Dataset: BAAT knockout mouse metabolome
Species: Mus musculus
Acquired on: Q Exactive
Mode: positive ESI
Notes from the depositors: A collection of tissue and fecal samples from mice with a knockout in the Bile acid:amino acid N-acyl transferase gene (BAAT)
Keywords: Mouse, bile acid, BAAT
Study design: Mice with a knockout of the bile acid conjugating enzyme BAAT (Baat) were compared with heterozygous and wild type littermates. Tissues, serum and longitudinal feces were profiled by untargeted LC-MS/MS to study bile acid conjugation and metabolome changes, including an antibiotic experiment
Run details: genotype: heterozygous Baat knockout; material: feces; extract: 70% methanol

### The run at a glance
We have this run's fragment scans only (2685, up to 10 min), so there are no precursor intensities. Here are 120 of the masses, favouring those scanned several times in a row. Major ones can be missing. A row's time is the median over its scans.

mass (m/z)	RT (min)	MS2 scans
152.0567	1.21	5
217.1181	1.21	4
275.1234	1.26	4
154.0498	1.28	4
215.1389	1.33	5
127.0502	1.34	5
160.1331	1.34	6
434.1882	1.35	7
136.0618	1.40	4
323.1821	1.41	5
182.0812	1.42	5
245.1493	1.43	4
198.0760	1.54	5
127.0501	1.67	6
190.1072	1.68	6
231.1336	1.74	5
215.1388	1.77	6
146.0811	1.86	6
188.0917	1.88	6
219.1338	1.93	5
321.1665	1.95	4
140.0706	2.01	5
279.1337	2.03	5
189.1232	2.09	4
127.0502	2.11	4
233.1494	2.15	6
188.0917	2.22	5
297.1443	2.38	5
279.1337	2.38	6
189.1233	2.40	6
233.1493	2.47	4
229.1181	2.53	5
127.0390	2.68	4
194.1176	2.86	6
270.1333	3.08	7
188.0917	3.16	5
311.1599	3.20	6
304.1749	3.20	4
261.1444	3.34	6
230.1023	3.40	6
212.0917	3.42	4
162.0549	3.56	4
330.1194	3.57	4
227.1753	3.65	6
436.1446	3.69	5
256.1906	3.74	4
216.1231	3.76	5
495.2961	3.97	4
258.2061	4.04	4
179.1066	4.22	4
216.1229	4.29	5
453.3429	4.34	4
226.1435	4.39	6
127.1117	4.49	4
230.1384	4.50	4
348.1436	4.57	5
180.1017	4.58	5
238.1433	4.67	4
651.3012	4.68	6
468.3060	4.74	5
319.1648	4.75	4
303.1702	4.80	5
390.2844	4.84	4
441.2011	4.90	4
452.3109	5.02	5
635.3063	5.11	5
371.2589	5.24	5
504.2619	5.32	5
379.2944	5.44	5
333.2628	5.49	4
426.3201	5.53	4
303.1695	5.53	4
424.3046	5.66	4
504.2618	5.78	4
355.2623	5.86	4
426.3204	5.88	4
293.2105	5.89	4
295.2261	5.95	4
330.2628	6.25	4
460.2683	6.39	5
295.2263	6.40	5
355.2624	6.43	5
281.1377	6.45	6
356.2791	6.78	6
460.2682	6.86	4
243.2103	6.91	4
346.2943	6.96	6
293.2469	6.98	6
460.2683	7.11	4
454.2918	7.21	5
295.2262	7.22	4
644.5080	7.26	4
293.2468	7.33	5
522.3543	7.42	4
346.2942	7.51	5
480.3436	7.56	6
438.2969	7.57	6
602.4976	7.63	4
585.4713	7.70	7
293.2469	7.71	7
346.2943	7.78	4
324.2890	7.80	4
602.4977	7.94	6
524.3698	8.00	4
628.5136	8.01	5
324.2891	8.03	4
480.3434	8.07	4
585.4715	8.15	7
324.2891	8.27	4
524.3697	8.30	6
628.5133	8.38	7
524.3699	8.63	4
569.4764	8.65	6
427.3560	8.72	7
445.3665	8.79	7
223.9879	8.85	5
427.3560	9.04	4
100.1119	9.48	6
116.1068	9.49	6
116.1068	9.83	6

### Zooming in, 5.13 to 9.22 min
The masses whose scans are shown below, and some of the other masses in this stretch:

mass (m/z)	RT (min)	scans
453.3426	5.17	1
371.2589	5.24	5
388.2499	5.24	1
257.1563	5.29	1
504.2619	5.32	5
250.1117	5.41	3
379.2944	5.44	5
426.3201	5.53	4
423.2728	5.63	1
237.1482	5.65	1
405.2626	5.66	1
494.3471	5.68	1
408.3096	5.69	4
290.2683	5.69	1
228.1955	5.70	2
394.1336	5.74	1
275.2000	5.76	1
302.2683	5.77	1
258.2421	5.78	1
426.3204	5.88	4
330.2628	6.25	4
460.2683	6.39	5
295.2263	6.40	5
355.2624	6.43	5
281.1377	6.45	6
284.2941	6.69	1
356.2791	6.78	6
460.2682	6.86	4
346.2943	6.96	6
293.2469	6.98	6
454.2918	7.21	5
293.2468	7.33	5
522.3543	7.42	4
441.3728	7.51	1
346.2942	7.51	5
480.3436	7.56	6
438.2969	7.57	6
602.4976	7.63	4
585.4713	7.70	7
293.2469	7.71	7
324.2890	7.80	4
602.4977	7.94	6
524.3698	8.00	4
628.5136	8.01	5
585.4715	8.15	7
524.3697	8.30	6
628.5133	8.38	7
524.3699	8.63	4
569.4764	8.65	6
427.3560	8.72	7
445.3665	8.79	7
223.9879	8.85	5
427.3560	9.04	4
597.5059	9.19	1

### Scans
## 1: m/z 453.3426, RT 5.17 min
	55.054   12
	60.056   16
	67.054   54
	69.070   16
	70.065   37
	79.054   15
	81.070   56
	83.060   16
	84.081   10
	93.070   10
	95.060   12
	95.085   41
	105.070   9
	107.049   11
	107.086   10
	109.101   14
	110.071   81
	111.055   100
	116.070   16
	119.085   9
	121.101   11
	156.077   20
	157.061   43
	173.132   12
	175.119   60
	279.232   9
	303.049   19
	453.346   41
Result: Best ion formula, uncertain: C24H45N4O4+. This ion alone may not settle the call. Confidence 0.66.
Peak formulas, by exact mass:
- 55.054: C4H7+
- 67.054: C5H7+
- 69.070: C5H9+
- 70.065: C4H8N+
- 79.054: C6H7+
- 81.070: C6H9+
- 83.060: C4H7N2+
- 84.081: C5H10N+
- 93.070: C7H9+
- 95.060: C5H7N2+
- 95.085: C7H11+
- 105.070: C8H9+
- 107.049: C7H7O+
- 107.086: C8H11+
- 109.101: C8H13+
- 110.071: C5H8N3+
- 111.055: C5H7N2O+
- 116.070: C5H10NO2+
- 119.085: C9H11+
- 121.101: C9H13+
- 156.077: C6H10N3O2+
- 157.061: C6H9N2O3+
- 173.132: C13H17+
- 175.119: C6H15N4O2+
- 279.232: C18H31O2+
- 453.346: C24H45N4O4+ precursor

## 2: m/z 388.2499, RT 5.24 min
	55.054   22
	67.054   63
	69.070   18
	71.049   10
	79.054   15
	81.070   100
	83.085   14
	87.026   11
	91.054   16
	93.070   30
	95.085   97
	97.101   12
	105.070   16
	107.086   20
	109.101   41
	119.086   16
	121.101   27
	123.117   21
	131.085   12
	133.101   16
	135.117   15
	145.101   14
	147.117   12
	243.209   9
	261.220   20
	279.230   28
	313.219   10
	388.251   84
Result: Best ion formula, uncertain: C20H38NO4S+. Confidence 0.53.
Peak formulas, by exact mass:
- 55.054: C4H7+
- 67.054: C5H7+
- 69.070: C5H9+
- 71.049: C4H7O+
- 79.054: C6H7+
- 81.070: C6H9+
- 83.085: C6H11+
- 87.026: C4H7S+
- 91.054: C7H7+
- 93.070: C7H9+
- 95.085: C7H11+
- 97.101: C7H13+
- 105.070: C8H9+
- 107.086: C8H11+
- 109.101: C8H13+
- 119.086: C9H11+
- 121.101: C9H13+
- 123.117: C9H15+
- 131.085: C10H11+
- 133.101: C10H13+
- 135.117: C10H15+
- 145.101: C11H13+
- 147.117: C11H15+
- 243.209: C18H27+
- 261.220: C18H29O+
- 279.230: C18H31O2+
- 313.219: C18H33O2S+ (loss of C2H5NO2)
- 388.251: C20H38NO4S+ precursor

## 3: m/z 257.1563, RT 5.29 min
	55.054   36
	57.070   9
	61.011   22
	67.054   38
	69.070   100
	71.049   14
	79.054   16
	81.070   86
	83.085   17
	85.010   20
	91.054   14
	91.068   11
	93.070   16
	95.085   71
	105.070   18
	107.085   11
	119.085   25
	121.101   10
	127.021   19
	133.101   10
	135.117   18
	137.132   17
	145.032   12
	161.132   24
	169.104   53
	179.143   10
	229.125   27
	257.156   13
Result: Best ion formula, uncertain: C14H25O2S+. Confidence 0.72.
Peak formulas, by exact mass:
- 55.054: C4H7+
- 57.070: C4H9+
- 61.011: C2H5S+
- 67.054: C5H7+
- 69.070: C5H9+
- 71.049: C4H7O+
- 79.054: C6H7+
- 81.070: C6H9+
- 83.085: C6H11+
- 85.010: C4H5S+
- 91.054: C7H7+
- 93.070: C7H9+
- 95.085: C7H11+
- 105.070: C8H9+
- 107.085: C8H11+
- 119.085: C9H11+
- 121.101: C9H13+
- 127.021: C6H7OS+
- 133.101: C10H13+
- 135.117: C10H15+
- 137.132: C10H17+
- 145.032: C6H9O2S+
- 161.132: C12H17+
- 169.104: C10H17S+ (loss of C4H8O2)
- 179.143: C12H19O+ (loss of C2H6OS)
- 229.125: C12H21O2S+ (loss of C2H4)
- 257.156: C14H25O2S+ precursor

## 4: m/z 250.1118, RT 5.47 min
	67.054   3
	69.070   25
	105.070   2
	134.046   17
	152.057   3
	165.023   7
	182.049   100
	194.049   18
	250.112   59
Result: [M+H]+ of C11H15N5S; best candidate, uncertain: N-(3-methylbut-2-enyl)-2-methylsulfanyl-7H-purin-6-amine, CSc1nc(NCC=C(C)C)c2[nH]cnc2n1. Confidence 0.52.
Peak formulas, by exact mass:
- 69.070: C5H9+
- 134.046: C5H4N5+
- 165.023: C6H5N4S+ (loss of C5H11N)
- 182.049: C6H8N5S+ (loss of C5H8)
- 194.049: C7H8N5S+ (loss of C4H8)
- 250.112: C11H16N5S+ precursor
Possible structures for C11H15N5S [M+H]+ (probability):
- 0.52 N-(3-methylbut-2-enyl)-2-methylsulfanyl-7H-purin-6-amine, CSc1nc(NCC=C(C)C)c2[nH]cnc2n1
- 0.48 not listed

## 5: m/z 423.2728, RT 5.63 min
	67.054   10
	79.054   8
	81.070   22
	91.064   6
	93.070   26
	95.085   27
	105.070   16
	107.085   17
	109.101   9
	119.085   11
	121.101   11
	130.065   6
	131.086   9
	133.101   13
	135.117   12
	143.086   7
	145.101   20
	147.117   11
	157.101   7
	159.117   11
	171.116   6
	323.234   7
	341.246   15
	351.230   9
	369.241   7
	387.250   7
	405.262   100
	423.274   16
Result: Ion C24H39O6+, likely [M+H]+ of C24H38O6; structure open. Confidence 0.79.
Peak formulas, by exact mass:
- 67.054: C5H7+
- 79.054: C6H7+
- 81.070: C6H9+
- 93.070: C7H9+
- 95.085: C7H11+
- 105.070: C8H9+
- 107.085: C8H11+
- 109.101: C8H13+
- 119.085: C9H11+
- 121.101: C9H13+
- 131.086: C10H11+
- 133.101: C10H13+
- 135.117: C10H15+
- 143.086: C11H11+
- 145.101: C11H13+
- 147.117: C11H15+
- 157.101: C12H13+
- 159.117: C12H15+
- 171.116: C13H15+
- 341.246: C23H33O2+
- 351.230: C24H31O2+
- 369.241: C24H33O3+ (loss of 3 H2O)
- 405.262: C24H37O5+ (loss of H2O)
- 423.274: C24H39O6+ precursor

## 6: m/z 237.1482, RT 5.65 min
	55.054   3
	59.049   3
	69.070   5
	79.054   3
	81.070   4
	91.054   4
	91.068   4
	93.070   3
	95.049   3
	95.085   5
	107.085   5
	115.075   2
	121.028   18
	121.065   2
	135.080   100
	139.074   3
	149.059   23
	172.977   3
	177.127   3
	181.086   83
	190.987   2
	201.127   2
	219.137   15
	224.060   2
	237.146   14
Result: Ion formula C14H21O3+; adduct and structure open. Confidence 1.00.
Peak formulas, by exact mass:
- 69.070: C5H9+
- 91.054: C7H7+
- 95.085: C7H11+
- 107.085: C8H11+
- 121.028: C7H5O2+
- 135.080: C9H11O+
- 149.059: C9H9O2+ (loss of C5H12O)
- 181.086: C10H13O3+ (loss of C4H8)
- 219.137: C14H19O2+ (loss of H2O)
- 237.146: C14H21O3+ precursor

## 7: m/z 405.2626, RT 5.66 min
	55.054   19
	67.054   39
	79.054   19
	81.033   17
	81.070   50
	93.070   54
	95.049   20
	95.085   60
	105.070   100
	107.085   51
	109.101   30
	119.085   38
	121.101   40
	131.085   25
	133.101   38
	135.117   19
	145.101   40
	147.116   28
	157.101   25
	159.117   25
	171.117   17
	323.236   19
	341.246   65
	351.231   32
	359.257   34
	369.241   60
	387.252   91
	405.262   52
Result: Comes out with scan 5, and together they fit one molecule, C24H38O6, as [M+H]+ there and [M+H-H2O]+ here. The ion is then C24H37O5+.
Peak formulas, by exact mass:
- 55.054: C4H7+
- 67.054: C5H7+
- 79.054: C6H7+
- 81.033: C5H5O+
- 81.070: C6H9+
- 93.070: C7H9+
- 95.049: C6H7O+
- 95.085: C7H11+
- 105.070: C8H9+
- 107.085: C8H11+
- 109.101: C8H13+
- 119.085: C9H11+
- 121.101: C9H13+
- 131.085: C10H11+
- 133.101: C10H13+
- 135.117: C10H15+
- 145.101: C11H13+
- 147.116: C11H15+
- 157.101: C12H13+
- 159.117: C12H15+
- 171.117: C13H15+
- 323.236: C23H31O+
- 351.231: C24H31O2+ (loss of 3 H2O)
- 369.241: C24H33O3+ (loss of 2 H2O)
- 387.252: C24H35O4+ (loss of H2O)
- 405.262: C24H37O5+ precursor

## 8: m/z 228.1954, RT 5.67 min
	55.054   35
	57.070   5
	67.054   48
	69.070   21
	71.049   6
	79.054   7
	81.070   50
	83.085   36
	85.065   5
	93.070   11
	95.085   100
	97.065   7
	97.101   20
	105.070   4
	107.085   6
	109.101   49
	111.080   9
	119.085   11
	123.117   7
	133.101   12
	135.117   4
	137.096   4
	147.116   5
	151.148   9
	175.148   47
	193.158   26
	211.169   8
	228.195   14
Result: Ion formula C13H26NO2+; adduct and structure open. Confidence 1.00.
Peak formulas, by exact mass:
- 55.054: C4H7+
- 57.070: C4H9+
- 67.054: C5H7+
- 69.070: C5H9+
- 71.049: C4H7O+
- 79.054: C6H7+
- 81.070: C6H9+
- 83.085: C6H11+
- 85.065: C5H9O+
- 93.070: C7H9+
- 95.085: C7H11+
- 97.065: C6H9O+
- 97.101: C7H13+
- 107.085: C8H11+
- 109.101: C8H13+
- 111.080: C7H11O+
- 119.085: C9H11+
- 123.117: C9H15+
- 133.101: C10H13+
- 135.117: C10H15+
- 147.116: C11H15+
- 151.148: C11H19+ (loss of C2H7NO2)
- 175.148: C13H19+ (loss of 2 H2O + NH3)
- 193.158: C13H21O+ (loss of H2O + NH3)
- 211.169: C13H23O2+ (loss of NH3)
- 228.195: C13H26NO2+ precursor

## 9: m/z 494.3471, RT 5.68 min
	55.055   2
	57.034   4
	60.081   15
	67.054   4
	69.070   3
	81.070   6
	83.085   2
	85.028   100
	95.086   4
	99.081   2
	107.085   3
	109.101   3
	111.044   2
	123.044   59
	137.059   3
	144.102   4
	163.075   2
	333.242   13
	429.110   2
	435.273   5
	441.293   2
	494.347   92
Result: acylcarnitine; CAR 21:4;O2; C28H47NO6; [M+H]+.
Peak formulas, by exact mass:
- 57.034: C3H5O+
- 60.081: C3H10N+
- 67.054: C5H7+
- 81.070: C6H9+
- 85.028: C4H5O2+
- 95.086: C7H11+
- 123.044: C7H7O2+
- 144.102: C7H14NO2+
- 333.242: C21H33O3+
- 435.273: C25H39O6+ (loss of C3H9N)
- 494.347: C28H48NO6+ precursor

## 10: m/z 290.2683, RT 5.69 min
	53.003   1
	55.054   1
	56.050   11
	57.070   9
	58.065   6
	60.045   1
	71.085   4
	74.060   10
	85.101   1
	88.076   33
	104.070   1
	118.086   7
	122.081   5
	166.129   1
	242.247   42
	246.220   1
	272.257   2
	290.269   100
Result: Ion formula C16H36NO3+; adduct and structure open. Confidence 0.99.
Peak formulas, by exact mass:
- 56.050: C3H6N+
- 57.070: C4H9+
- 58.065: C3H8N+
- 71.085: C5H11+
- 74.060: C3H8NO+
- 88.076: C4H10NO+
- 118.086: C5H12NO2+
- 122.081: C4H12NO3+
- 242.247: C15H32NO+ (loss of CH4O2)
- 290.269: C16H36NO3+ precursor

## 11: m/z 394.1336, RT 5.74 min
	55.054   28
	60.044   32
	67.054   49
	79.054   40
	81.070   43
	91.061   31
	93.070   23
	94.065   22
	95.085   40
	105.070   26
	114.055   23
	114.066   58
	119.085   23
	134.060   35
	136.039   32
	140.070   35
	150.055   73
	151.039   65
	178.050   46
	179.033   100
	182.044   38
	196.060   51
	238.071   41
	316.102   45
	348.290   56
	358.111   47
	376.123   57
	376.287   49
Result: Ion formula C15H24NO11+; adduct and structure open. Confidence 0.99.
Peak formulas, by exact mass:
- 55.054: C4H7+
- 60.044: C2H6NO+
- 67.054: C5H7+
- 79.054: C6H7+
- 81.070: C6H9+
- 93.070: C7H9+
- 94.065: C6H8N+
- 95.085: C7H11+
- 105.070: C8H9+
- 114.055: C5H8NO2+
- 119.085: C9H11+
- 134.060: C8H8NO+
- 136.039: C7H6NO2+
- 140.070: C7H10NO2+
- 150.055: C8H8NO2+
- 151.039: C8H7O3+
- 178.050: C9H8NO3+
- 179.033: C9H7O4+
- 182.044: C8H8NO4+
- 196.060: C9H10NO4+
- 316.102: C13H18NO8+ (loss of C2H6O3)
- 358.111: C15H20NO9+ (loss of 2 H2O)
- 376.123: C15H22NO10+ (loss of H2O)

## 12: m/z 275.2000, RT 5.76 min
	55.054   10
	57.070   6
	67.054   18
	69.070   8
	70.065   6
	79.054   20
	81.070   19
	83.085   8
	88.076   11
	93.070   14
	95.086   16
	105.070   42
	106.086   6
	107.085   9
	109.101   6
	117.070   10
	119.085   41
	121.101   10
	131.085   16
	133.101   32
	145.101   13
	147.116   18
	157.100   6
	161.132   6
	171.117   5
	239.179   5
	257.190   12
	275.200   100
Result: Formula only (level 4): ion C18H27O2+; adduct uncertain.
Peak formulas, by exact mass:
- 55.054: C4H7+
- 57.070: C4H9+
- 67.054: C5H7+
- 69.070: C5H9+
- 79.054: C6H7+
- 81.070: C6H9+
- 83.085: C6H11+
- 93.070: C7H9+
- 95.086: C7H11+
- 105.070: C8H9+
- 107.085: C8H11+
- 109.101: C8H13+
- 117.070: C9H9+
- 119.085: C9H11+
- 121.101: C9H13+
- 131.085: C10H11+
- 133.101: C10H13+
- 145.101: C11H13+
- 147.116: C11H15+
- 157.100: C12H13+
- 161.132: C12H17+
- 171.117: C13H15+
- 239.179: C18H23+ (loss of 2 H2O)
- 257.190: C18H25O+ (loss of H2O)
- 275.200: C18H27O2+ precursor

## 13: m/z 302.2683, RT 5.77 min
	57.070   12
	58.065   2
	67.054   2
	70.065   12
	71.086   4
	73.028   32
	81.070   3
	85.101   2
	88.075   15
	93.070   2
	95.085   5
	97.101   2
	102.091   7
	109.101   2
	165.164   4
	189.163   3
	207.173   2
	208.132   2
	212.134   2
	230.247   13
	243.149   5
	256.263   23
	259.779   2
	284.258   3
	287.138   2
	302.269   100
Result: Ion C17H36NO3+, likely [M+H]+ of C17H35NO3; structure open. Confidence 0.74.
Peak formulas, by exact mass:
- 57.070: C4H9+
- 58.065: C3H8N+
- 67.054: C5H7+
- 70.065: C4H8N+
- 71.086: C5H11+
- 73.028: C3H5O2+
- 81.070: C6H9+
- 85.101: C6H13+
- 88.075: C4H10NO+
- 93.070: C7H9+
- 95.085: C7H11+
- 97.101: C7H13+
- 102.091: C5H12NO+
- 109.101: C8H13+
- 165.164: C12H21+
- 189.163: C14H21+
- 207.173: C14H23O+
- 230.247: C14H32NO+ (loss of C3H4O2)
- 256.263: C16H34NO+ (loss of CH2O2)
- 284.258: C17H34NO2+ (loss of H2O)
- 302.269: C17H36NO3+ precursor

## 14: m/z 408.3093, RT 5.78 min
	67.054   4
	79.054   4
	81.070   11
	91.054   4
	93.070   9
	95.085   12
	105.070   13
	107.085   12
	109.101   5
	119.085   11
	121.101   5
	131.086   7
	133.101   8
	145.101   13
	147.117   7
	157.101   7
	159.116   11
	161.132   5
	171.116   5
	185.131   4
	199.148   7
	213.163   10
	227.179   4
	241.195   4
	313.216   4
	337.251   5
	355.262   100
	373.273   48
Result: Ion formula C24H42NO4+; adduct and structure open. Confidence 1.00.
Peak formulas, by exact mass:
- 67.054: C5H7+
- 79.054: C6H7+
- 81.070: C6H9+
- 91.054: C7H7+
- 93.070: C7H9+
- 95.085: C7H11+
- 105.070: C8H9+
- 107.085: C8H11+
- 109.101: C8H13+
- 119.085: C9H11+
- 121.101: C9H13+
- 131.086: C10H11+
- 133.101: C10H13+
- 145.101: C11H13+
- 147.117: C11H15+
- 157.101: C12H13+
- 159.116: C12H15+
- 161.132: C12H17+
- 171.116: C13H15+
- 199.148: C15H19+
- 213.163: C16H21+
- 313.216: C21H29O2+
- 337.251: C24H33O+
- 355.262: C24H35O2+ (loss of 2 H2O + NH3)
- 373.273: C24H37O3+ (loss of H2O + NH3)
Possible structures for C24H38O4 [M+NH4]+ (probability):
- 0.37 Apocholic acid, CC(CCC(=O)O)C1CCC2=C3CCC4CC(O)CCC4(C)C3CC(O)C21C
- 0.07 7alpha-hydroxy-3-oxo-5beta-cholan-24-oate, CC(CCC(=O)O)C1CCC2C3C(O)CC4CC(=O)CCC4(C)C3CCC12C
- 0.56 not listed

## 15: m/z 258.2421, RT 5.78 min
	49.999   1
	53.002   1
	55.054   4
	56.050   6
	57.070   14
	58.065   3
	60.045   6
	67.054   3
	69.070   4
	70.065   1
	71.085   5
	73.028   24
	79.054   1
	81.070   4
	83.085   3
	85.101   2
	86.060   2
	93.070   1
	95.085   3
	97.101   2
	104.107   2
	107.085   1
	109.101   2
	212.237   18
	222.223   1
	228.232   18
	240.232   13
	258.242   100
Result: Ion formula C15H32NO2+; adduct and structure open. Confidence 1.00.
Peak formulas, by exact mass:
- 55.054: C4H7+
- 56.050: C3H6N+
- 57.070: C4H9+
- 58.065: C3H8N+
- 60.045: C2H6NO+
- 67.054: C5H7+
- 69.070: C5H9+
- 70.065: C4H8N+
- 71.085: C5H11+
- 73.028: C3H5O2+
- 79.054: C6H7+
- 81.070: C6H9+
- 83.085: C6H11+
- 85.101: C6H13+
- 86.060: C4H8NO+
- 95.085: C7H11+
- 97.101: C7H13+
- 104.107: C5H14NO+
- 107.085: C8H11+
- 109.101: C8H13+
- 212.237: C14H30N+ (loss of CH2O2)
- 228.232: C14H30NO+ (loss of CH2O)
- 240.232: C15H30NO+ (loss of H2O)
- 258.242: C15H32NO2+ precursor

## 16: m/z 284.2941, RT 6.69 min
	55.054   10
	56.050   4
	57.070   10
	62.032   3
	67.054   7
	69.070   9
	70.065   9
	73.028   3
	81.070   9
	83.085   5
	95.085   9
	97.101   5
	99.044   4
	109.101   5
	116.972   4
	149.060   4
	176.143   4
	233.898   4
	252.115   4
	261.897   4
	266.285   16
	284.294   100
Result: Ion formula C18H38NO+; adduct and structure open. Confidence 1.00.
Peak formulas, by exact mass:
- 55.054: C4H7+
- 56.050: C3H6N+
- 57.070: C4H9+
- 67.054: C5H7+
- 69.070: C5H9+
- 70.065: C4H8N+
- 81.070: C6H9+
- 83.085: C6H11+
- 95.085: C7H11+
- 97.101: C7H13+
- 109.101: C8H13+
- 284.294: C18H38NO+ precursor

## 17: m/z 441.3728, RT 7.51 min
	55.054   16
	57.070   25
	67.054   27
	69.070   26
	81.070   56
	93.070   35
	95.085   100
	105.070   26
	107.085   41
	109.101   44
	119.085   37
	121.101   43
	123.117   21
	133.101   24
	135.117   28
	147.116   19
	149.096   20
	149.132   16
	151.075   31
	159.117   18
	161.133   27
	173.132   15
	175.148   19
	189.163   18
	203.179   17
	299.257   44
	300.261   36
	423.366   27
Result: Ion C30H49O2+, likely [M+H]+ of C30H48O2; structure open. Confidence 0.81. Class: Prenol lipids.
Peak formulas, by exact mass:
- 55.054: C4H7+
- 57.070: C4H9+
- 67.054: C5H7+
- 69.070: C5H9+
- 81.070: C6H9+
- 93.070: C7H9+
- 95.085: C7H11+
- 105.070: C8H9+
- 107.085: C8H11+
- 109.101: C8H13+
- 119.085: C9H11+
- 121.101: C9H13+
- 123.117: C9H15+
- 133.101: C10H13+
- 135.117: C10H15+
- 147.116: C11H15+
- 149.096: C10H13O+
- 149.132: C11H17+
- 151.075: C9H11O2+
- 159.117: C12H15+
- 161.133: C12H17+
- 173.132: C13H17+
- 175.148: C13H19+
- 189.163: C14H21+
- 203.179: C15H23+
Possible structures for C30H48O2 [M+H]+ (probability):
- 0.05 Canophyllal, CC1C(=O)CCC2C1(C)CCC1C2(C)CCC2(C)C3CC(C)(C)CCC3(C=O)CCC12C
- 0.04 Soyaspongenol C, CC1(C)C=CC2(C)CCC3(C)C(=CCC4C5(C)CCC(O)C(C)(CO)C5CCC43C)C2C1
- 0.04 allobetulone, CC1(C)CCC23CCC4(C)C(CCC5C6(C)CCC(=O)C(C)(C)C6CCC54C)C2C1OC3
- 0.04 betulone, C=C(C)C1CCC2(CO)CCC3(C)C(CCC4C5(C)CCC(=O)C(C)(C)C5CCC43C)C12
- 0.83 not listed

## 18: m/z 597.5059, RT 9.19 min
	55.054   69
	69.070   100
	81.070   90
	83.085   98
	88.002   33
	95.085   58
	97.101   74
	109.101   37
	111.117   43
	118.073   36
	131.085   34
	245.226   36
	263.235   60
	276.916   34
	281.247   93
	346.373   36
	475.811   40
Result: Best ion formula, uncertain: C36H69O6+. This scan alone may not settle the call. Confidence 0.87.
Peak formulas, by exact mass:
- 55.054: C4H7+
- 69.070: C5H9+
- 81.070: C6H9+
- 83.085: C6H11+
- 95.085: C7H11+
- 97.101: C7H13+
- 109.101: C8H13+
- 111.117: C8H15+
- 131.085: C10H11+
- 245.226: C18H29+
- 281.247: C18H33O2+

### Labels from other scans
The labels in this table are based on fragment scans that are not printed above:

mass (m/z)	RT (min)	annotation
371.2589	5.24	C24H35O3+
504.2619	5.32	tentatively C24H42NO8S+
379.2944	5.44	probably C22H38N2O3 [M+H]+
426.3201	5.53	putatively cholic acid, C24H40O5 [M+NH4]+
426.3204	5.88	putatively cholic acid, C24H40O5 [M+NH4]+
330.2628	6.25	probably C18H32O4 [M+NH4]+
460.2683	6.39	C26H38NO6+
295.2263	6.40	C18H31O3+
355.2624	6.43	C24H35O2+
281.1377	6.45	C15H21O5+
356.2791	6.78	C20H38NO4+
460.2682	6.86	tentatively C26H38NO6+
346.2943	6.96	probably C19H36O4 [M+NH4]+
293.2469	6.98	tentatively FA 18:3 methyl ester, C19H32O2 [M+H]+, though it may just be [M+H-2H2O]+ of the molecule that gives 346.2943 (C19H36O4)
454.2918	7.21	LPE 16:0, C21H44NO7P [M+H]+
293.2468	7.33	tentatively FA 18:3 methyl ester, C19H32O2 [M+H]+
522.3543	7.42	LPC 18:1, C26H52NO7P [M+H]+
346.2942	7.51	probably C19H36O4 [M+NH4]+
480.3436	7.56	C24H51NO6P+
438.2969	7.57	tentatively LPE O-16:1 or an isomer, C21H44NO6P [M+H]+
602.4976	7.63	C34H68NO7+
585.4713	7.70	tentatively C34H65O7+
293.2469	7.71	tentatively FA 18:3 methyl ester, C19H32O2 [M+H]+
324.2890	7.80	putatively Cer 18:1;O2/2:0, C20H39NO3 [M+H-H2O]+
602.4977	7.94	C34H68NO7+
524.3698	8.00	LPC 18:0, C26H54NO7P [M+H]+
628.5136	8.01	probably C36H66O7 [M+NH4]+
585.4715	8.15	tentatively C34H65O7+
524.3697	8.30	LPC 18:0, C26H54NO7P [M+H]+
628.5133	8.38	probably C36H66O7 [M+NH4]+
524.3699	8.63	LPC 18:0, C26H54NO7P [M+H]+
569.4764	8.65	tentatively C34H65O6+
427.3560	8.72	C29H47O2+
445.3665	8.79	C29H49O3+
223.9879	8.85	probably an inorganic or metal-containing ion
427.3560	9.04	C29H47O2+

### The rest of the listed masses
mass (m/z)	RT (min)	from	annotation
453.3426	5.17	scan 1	tentatively C24H45N4O4+
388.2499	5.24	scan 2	tentatively C20H38NO4S+
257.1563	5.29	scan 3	tentatively C14H25O2S+
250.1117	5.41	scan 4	tentatively N-(3-methylbut-2-enyl)-2-methylsulfanyl-7H-purin-6-amine, C11H15N5S [M+H]+
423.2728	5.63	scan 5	probably C24H38O6 [M+H]+
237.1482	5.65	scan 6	C14H21O3+
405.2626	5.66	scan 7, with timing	probably [M+H-H2O]+ of the molecule that gives 423.2728 (C24H38O6)
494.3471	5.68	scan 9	CAR 21:4;O2, C28H47NO6 [M+H]+
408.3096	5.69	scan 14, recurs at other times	C24H42NO4+ (perhaps background, or a peak's tail)
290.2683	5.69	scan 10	C16H36NO3+
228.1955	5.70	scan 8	C13H26NO2+
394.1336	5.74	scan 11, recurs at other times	C15H24NO11+ (perhaps background, or a peak's tail)
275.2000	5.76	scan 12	C18H27O2+
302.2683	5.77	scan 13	probably C17H35NO3 [M+H]+
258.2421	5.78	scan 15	C15H32NO2+
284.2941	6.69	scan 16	C18H38NO+
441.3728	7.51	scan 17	probably C30H48O2 [M+H]+
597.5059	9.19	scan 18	tentatively C36H69O6+

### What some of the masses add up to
- At 5.63 min, 2 masses probably come from one molecule, C24H38O6: 423.2728 [M+H]+ and 405.2626 [M+H-H2O]+.